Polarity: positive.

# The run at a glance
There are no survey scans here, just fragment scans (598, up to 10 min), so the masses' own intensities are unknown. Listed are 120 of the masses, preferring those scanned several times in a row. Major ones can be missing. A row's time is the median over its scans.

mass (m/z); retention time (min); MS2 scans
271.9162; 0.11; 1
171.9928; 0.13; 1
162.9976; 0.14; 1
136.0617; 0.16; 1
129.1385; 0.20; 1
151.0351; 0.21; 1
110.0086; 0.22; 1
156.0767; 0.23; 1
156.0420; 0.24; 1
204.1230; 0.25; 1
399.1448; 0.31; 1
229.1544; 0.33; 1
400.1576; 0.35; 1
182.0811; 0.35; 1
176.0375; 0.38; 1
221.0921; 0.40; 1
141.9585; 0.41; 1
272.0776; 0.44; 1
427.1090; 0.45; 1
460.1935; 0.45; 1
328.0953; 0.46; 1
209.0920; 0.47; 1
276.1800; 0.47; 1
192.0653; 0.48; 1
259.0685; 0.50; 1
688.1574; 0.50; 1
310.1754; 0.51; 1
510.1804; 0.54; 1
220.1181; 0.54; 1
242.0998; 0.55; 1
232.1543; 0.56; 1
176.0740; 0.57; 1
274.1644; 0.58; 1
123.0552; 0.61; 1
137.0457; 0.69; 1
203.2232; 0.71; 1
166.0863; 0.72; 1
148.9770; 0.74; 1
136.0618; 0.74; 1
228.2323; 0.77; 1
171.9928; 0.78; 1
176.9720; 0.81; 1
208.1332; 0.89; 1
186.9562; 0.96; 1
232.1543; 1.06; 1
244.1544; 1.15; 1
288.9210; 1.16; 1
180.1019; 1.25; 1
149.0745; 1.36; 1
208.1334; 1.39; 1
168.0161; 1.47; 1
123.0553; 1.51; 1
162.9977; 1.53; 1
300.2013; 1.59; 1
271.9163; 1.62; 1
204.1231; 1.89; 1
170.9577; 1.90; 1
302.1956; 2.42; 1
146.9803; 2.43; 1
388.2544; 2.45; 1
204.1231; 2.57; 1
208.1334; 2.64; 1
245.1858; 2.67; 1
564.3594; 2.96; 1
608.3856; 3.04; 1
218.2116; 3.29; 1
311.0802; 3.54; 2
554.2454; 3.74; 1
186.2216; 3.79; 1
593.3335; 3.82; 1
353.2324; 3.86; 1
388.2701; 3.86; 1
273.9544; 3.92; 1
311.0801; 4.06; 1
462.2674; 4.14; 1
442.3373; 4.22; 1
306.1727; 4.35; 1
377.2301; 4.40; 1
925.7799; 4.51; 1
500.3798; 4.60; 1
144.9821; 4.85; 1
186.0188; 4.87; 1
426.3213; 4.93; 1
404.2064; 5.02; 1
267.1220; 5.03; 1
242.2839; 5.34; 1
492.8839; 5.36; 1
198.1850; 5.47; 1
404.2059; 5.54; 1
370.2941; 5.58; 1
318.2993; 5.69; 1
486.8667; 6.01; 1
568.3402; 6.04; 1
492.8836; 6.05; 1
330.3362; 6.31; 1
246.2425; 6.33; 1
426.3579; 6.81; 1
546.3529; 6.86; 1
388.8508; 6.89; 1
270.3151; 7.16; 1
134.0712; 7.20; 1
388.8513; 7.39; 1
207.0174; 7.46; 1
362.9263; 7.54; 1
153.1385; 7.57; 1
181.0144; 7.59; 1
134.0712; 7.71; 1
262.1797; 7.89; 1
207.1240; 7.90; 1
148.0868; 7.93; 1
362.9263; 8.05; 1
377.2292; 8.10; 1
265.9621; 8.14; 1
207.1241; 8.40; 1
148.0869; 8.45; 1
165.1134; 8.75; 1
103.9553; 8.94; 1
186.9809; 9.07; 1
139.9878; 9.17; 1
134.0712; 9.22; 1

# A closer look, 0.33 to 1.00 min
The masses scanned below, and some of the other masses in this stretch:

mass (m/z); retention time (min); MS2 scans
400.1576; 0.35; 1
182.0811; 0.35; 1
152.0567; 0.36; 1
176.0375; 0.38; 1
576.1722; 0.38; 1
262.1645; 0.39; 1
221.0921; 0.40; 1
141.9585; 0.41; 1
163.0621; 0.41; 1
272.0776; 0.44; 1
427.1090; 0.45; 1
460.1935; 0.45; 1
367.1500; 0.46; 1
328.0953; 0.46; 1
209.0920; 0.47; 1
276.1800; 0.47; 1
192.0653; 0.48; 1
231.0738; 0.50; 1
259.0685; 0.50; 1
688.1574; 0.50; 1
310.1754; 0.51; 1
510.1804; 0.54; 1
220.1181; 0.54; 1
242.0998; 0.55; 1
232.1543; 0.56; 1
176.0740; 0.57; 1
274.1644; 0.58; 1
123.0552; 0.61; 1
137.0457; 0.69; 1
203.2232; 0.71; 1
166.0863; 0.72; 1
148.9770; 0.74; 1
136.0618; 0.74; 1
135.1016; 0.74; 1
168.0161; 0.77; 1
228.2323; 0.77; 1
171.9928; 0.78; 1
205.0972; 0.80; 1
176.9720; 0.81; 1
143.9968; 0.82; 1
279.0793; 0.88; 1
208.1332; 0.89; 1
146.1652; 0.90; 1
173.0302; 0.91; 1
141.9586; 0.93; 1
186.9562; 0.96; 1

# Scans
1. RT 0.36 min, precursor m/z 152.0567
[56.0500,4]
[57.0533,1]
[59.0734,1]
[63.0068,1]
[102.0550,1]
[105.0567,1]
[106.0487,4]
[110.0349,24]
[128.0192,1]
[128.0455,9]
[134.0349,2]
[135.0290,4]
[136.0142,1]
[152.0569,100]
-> Ion formula C5H6N5O+; adduct and structure open.
Peak formulas, by exact mass:
- m/z 152.0569 C5H6N5O+ (precursor)
- m/z 110.0349 C4H4N3O+ (loss of CH2N2)
- m/z 56.0500 C3H6N+ (loss of C2N4O)

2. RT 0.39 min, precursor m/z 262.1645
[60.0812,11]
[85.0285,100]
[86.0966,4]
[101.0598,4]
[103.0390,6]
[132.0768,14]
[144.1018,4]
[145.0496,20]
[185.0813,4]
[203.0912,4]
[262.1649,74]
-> CAR 5:0;O, C12H23NO5, [M+H]+; acylcarnitine by its class-specific fragments. The places of the oxygens and of any double bond are not determined.
Peak formulas, by exact mass:
- m/z 262.1649 C12H24NO5+ (precursor)
- m/z 145.0496 C6H9O4+
- m/z 144.1018 C7H14NO2+
- m/z 103.0390 C4H7O3+
- m/z 101.0598 C5H9O2+
- m/z 86.0966 C5H12N+
- m/z 85.0285 C4H5O2+
- m/z 60.0812 C3H10N+

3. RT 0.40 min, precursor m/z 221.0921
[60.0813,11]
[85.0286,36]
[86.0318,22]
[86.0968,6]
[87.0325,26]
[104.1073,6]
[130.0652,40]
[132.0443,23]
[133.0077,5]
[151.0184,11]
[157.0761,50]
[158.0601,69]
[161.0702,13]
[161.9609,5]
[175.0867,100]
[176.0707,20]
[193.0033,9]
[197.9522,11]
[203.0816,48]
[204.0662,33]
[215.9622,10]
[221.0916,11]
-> Likely formula C11H12N2O3 ([M+H]+, ion C11H13N2O3+).
Structure candidates for C11H12N2O3 [M+H]+, most likely first:
- Oxindolylalanine, NC(CC1C(=O)Nc2ccccc21)C(=O)O: 0.42
- O=CC1CC2(O)c3ccccc3NC2(O)N1: 0.13
- none of these: 0.45
Peak formulas, by exact mass:
- m/z 221.0916 C11H13N2O3+ (precursor)
- m/z 204.0662 C11H10NO3+ (loss of NH3)
- m/z 203.0816 C11H11N2O2+ (loss of H2O)
- m/z 176.0707 C10H10NO2+ (loss of CH3NO)
- m/z 175.0867 C10H11N2O+ (loss of CH2O2)
- m/z 161.0702 C9H9N2O+ (loss of C2H4O2)
- m/z 158.0601 C10H8NO+ (loss of CH5NO2)
- m/z 157.0761 C10H9N2+ (loss of CH2O2 + H2O)
- m/z 132.0443 C8H6NO+ (loss of C3H7NO2)
- m/z 130.0652 C9H8N+ (loss of C2H5NO3)
- m/z 85.0286 C4H5O2+

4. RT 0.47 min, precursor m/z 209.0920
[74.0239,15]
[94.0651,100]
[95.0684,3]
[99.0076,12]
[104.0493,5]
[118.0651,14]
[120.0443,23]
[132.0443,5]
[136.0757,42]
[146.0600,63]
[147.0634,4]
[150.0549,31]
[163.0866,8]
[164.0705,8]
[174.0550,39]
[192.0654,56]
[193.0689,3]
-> Level 2: Kynurenine | C10H12N2O3 | [M+H]+ | O=C(O)C(N)CC(=O)c1ccccc1N No standard was run, so an isomer is possible.
Peak formulas, by exact mass:
- m/z 192.0654 C10H10NO3+ (loss of NH3)
- m/z 174.0550 C10H8NO2+ (loss of H2O + NH3)
- m/z 164.0705 C9H10NO2+ (loss of CH3NO)
- m/z 163.0866 C9H11N2O+ (loss of CH2O2)
- m/z 150.0549 C8H8NO2+ (loss of C2H5NO)
- m/z 146.0600 C9H8NO+ (loss of CH5NO2)
- m/z 136.0757 C8H10NO+ (*CC(=O)c1ccccc1N)
- m/z 132.0443 C8H6NO+ (loss of C2H7NO2)
- m/z 120.0443 C7H6NO+ (*C(=O)c1ccccc1N)
- m/z 118.0651 C8H8N+ (loss of C2H5NO3)
- m/z 104.0493 C7H6N+
- m/z 99.0076 C4H3O3+
- m/z 94.0651 C6H8N+ (*c1ccccc1N)
- m/z 74.0239 C2H4NO2+

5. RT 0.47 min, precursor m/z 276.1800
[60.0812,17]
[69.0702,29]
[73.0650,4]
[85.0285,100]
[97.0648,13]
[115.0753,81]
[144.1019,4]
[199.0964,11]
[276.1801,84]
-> acylcarnitine; CAR 6:0;O; C13H25NO5; [M+H]+. The places of the oxygens and of any double bond are not determined.
Peak formulas, by exact mass:
- m/z 276.1801 C13H26NO5+ (precursor)
- m/z 199.0964 C10H15O4+
- m/z 144.1019 C7H14NO2+
- m/z 115.0753 C6H11O2+
- m/z 97.0648 C6H9O+
- m/z 85.0285 C4H5O2+
- m/z 69.0702 C5H9+
- m/z 60.0812 C3H10N+

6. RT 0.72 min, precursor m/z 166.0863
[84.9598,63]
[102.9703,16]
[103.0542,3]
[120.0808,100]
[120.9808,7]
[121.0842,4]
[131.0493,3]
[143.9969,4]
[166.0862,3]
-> Tentatively Phenylalanine, NC(Cc1ccccc1)C(=O)O (C9H11NO2, [M+H]+).
Structure candidates for C9H11NO2 [M+H]+, most likely first:
- Phenylalanine, NC(Cc1ccccc1)C(=O)O: 0.62
- none of these: 0.38
Peak formulas, by exact mass:
- m/z 166.0862 C9H12NO2+ (precursor)
- m/z 120.0808 C8H10N+ (loss of CH2O2)

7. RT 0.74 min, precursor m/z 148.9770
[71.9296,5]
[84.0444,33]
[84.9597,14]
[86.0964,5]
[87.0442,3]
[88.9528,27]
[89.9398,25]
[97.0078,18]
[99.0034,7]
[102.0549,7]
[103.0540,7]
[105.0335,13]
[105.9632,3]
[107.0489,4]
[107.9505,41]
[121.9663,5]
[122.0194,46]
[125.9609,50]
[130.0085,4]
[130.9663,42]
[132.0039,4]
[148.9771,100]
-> Reads as iron adduct ion (FeC2H7NO3+).

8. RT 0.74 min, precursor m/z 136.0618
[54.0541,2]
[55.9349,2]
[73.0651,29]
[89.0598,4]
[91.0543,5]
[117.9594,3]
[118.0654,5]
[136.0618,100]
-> Ion formula probably C5H6N5+. This scan alone may not settle the call.

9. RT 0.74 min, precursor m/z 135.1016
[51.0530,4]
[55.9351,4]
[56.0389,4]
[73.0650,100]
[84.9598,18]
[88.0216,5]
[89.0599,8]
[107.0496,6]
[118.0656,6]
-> [M+H]+ of C6H14O3, probably 2-(2-Ethoxyethoxy)ethanol, CCOCCOCCO. Class: Organooxygen compounds.
Structure candidates for C6H14O3 [M+H]+, most likely first:
- 2-(2-Ethoxyethoxy)ethanol, CCOCCOCCO: 0.78
- none of these: 0.22
Peak formulas, by exact mass:
- m/z 89.0599 C4H9O2+ (loss of C2H6O)
- m/z 73.0650 C4H9O+ (*CCOCC)

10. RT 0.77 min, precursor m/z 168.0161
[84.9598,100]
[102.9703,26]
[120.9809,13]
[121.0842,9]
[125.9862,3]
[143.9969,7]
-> Likely inorganic or metal-containing ion.

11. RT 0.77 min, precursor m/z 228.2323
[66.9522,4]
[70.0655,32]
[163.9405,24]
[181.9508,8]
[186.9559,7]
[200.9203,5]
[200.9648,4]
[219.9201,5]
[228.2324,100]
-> Ion formula C14H30NO+; adduct and structure open. This scan alone may not settle the call.

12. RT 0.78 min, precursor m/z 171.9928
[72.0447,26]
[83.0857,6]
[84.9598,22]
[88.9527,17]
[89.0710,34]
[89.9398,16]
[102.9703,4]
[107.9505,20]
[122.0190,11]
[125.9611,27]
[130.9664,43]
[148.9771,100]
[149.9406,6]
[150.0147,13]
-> Likely inorganic or metal-containing ion.

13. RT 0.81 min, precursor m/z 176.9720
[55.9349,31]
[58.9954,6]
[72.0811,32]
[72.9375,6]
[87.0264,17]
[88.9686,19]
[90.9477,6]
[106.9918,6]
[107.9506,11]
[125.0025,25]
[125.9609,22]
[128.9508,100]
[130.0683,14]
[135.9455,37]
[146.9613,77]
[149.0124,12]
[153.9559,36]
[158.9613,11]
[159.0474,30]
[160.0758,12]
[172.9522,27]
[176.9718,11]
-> Likely inorganic or metal-containing ion.

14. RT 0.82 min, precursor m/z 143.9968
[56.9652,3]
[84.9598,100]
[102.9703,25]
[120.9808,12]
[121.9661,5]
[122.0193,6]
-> Likely inorganic or metal-containing ion.

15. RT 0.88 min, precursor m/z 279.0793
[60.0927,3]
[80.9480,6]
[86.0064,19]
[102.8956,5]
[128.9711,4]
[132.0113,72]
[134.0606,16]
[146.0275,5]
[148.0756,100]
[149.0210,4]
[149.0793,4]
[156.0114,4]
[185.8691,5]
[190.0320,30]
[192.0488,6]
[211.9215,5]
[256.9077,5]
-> Tentatively O=C(O)C1CSC(Cc2c[nH]c3ccc(O)cc23)N1 (C13H14N2O3S, [M+H]+).
Structure candidates for C13H14N2O3S [M+H]+, most likely first:
- O=C(O)C1CSC(Cc2c[nH]c3ccc(O)cc23)N1: 0.63
- none of these: 0.37
Peak formulas, by exact mass:
- m/z 190.0320 C10H8NOS+ (loss of C3H7NO2)
- m/z 156.0114 C6H6NO2S+
- m/z 148.0756 C9H10NO+
- m/z 146.0275 C5H8NO2S+
- m/z 134.0606 C8H8NO+
- m/z 132.0113 C4H6NO2S+
- m/z 86.0064 C3H4NS+

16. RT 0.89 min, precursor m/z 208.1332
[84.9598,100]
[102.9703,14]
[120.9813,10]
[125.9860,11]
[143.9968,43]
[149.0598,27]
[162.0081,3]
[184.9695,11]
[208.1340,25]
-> Ion formula probably C12H18NO2+. Some main peaks are unassigned, so the spectrum may be mixed.

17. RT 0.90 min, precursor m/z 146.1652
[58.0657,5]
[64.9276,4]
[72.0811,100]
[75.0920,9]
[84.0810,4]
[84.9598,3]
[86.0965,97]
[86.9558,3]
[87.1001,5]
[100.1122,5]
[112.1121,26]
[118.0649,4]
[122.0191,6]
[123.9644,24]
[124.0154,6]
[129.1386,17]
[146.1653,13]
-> [M+H]+ of C7H19N3, probably spermidine, NCCCCNCCCN. Class: Organonitrogen compounds.
Structure candidates for C7H19N3 [M+H]+, most likely first:
- spermidine, NCCCCNCCCN: 0.78
- none of these: 0.22
Peak formulas, by exact mass:
- m/z 146.1653 C7H20N3+ (precursor)
- m/z 129.1386 C7H17N2+ (loss of NH3)
- m/z 100.1122 C6H14N+ (loss of CH6N2)
- m/z 86.0965 C5H12N+ (loss of C2H8N2)
- m/z 75.0920 C3H11N2+ (loss of C4H9N)
- m/z 72.0811 C4H10N+ (*CCCCN)
- m/z 58.0657 C3H8N+ (loss of C4H12N2)

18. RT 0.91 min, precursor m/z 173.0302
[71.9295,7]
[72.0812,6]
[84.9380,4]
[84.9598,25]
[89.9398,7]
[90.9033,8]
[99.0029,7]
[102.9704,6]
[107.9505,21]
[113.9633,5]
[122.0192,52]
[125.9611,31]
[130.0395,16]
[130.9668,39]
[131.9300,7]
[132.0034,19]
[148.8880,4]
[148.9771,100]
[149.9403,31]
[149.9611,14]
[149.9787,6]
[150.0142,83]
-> Likely inorganic or metal-containing ion.

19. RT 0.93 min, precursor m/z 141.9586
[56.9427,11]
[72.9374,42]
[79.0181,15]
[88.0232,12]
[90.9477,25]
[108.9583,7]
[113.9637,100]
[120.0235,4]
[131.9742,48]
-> Likely inorganic or metal-containing ion.

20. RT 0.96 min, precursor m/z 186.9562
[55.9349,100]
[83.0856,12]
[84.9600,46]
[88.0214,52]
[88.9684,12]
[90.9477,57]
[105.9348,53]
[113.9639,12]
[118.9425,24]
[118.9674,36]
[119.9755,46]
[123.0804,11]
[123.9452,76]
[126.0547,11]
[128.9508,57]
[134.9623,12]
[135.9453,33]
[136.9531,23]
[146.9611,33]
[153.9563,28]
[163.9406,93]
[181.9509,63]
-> Likely inorganic or metal-containing ion.

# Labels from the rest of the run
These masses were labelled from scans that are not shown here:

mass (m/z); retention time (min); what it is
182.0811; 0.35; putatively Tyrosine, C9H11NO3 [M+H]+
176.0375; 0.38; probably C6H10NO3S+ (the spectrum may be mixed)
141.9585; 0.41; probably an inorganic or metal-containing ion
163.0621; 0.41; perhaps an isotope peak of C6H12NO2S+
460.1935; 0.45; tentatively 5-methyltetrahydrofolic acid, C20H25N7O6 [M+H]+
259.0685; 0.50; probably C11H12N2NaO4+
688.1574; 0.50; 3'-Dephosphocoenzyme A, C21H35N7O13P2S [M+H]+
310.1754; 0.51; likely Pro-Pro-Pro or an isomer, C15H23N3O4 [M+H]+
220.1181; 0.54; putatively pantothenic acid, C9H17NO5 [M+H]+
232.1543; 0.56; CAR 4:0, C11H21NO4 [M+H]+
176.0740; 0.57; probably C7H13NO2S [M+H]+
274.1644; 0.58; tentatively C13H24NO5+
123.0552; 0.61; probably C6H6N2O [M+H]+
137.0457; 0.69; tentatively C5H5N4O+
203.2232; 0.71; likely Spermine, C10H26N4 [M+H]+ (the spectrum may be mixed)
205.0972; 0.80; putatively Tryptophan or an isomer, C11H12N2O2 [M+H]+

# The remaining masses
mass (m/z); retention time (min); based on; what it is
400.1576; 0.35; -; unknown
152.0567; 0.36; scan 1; C5H6N5O+
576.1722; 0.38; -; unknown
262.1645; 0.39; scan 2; CAR 5:0;O, C12H23NO5 [M+H]+
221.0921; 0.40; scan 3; probably C11H12N2O3 [M+H]+
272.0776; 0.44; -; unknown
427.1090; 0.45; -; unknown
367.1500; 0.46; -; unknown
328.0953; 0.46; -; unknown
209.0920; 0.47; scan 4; putatively Kynurenine, C10H12N2O3 [M+H]+
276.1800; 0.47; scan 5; CAR 6:0;O, C13H25NO5 [M+H]+
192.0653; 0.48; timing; probably [M+H-NH3]+ of the molecule that gives 209.0920 (putatively Kynurenine)
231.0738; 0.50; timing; probably [M+Na]+ of the molecule that gives 209.0920 (putatively Kynurenine)
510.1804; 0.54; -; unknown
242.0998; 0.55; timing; probably [M+Na]+ of the molecule that gives 220.1181 (putatively pantothenic acid)
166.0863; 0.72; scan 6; tentatively Phenylalanine, C9H11NO2 [M+H]+
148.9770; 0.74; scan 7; probably an iron adduct ion
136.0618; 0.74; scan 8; tentatively C5H6N5+
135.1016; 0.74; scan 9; likely 2-(2-Ethoxyethoxy)ethanol, C6H14O3 [M+H]+, usually a lab contaminant
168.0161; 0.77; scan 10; probably an inorganic or metal-containing ion
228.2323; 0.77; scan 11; probably C14H30NO+
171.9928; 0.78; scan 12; probably an inorganic or metal-containing ion
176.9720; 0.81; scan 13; probably an inorganic or metal-containing ion
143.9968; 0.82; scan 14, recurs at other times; probably an inorganic or metal-containing ion (perhaps background, or a peak's tail)
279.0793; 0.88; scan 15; tentatively O=C(O)C1CSC(Cc2c[nH]c3ccc(O)cc23)N1, C13H14N2O3S [M+H]+
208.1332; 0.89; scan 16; tentatively C12H18NO2+ (the spectrum may be mixed)
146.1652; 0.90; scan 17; likely spermidine, C7H19N3 [M+H]+
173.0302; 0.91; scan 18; probably an inorganic or metal-containing ion
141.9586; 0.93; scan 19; probably an inorganic or metal-containing ion
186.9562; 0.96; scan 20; probably an inorganic or metal-containing ion

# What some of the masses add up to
- At 0.47 min, 3 masses probably come from one molecule, putatively Kynurenine (C10H12N2O3): 209.0920 [M+H]+, 231.0738 [M+Na]+ and 192.0653 [M+H-NH3]+.
- At 0.54 min, 2 masses probably come from one molecule, putatively pantothenic acid (C9H17NO5): 220.1181 [M+H]+ and 242.0998 [M+Na]+.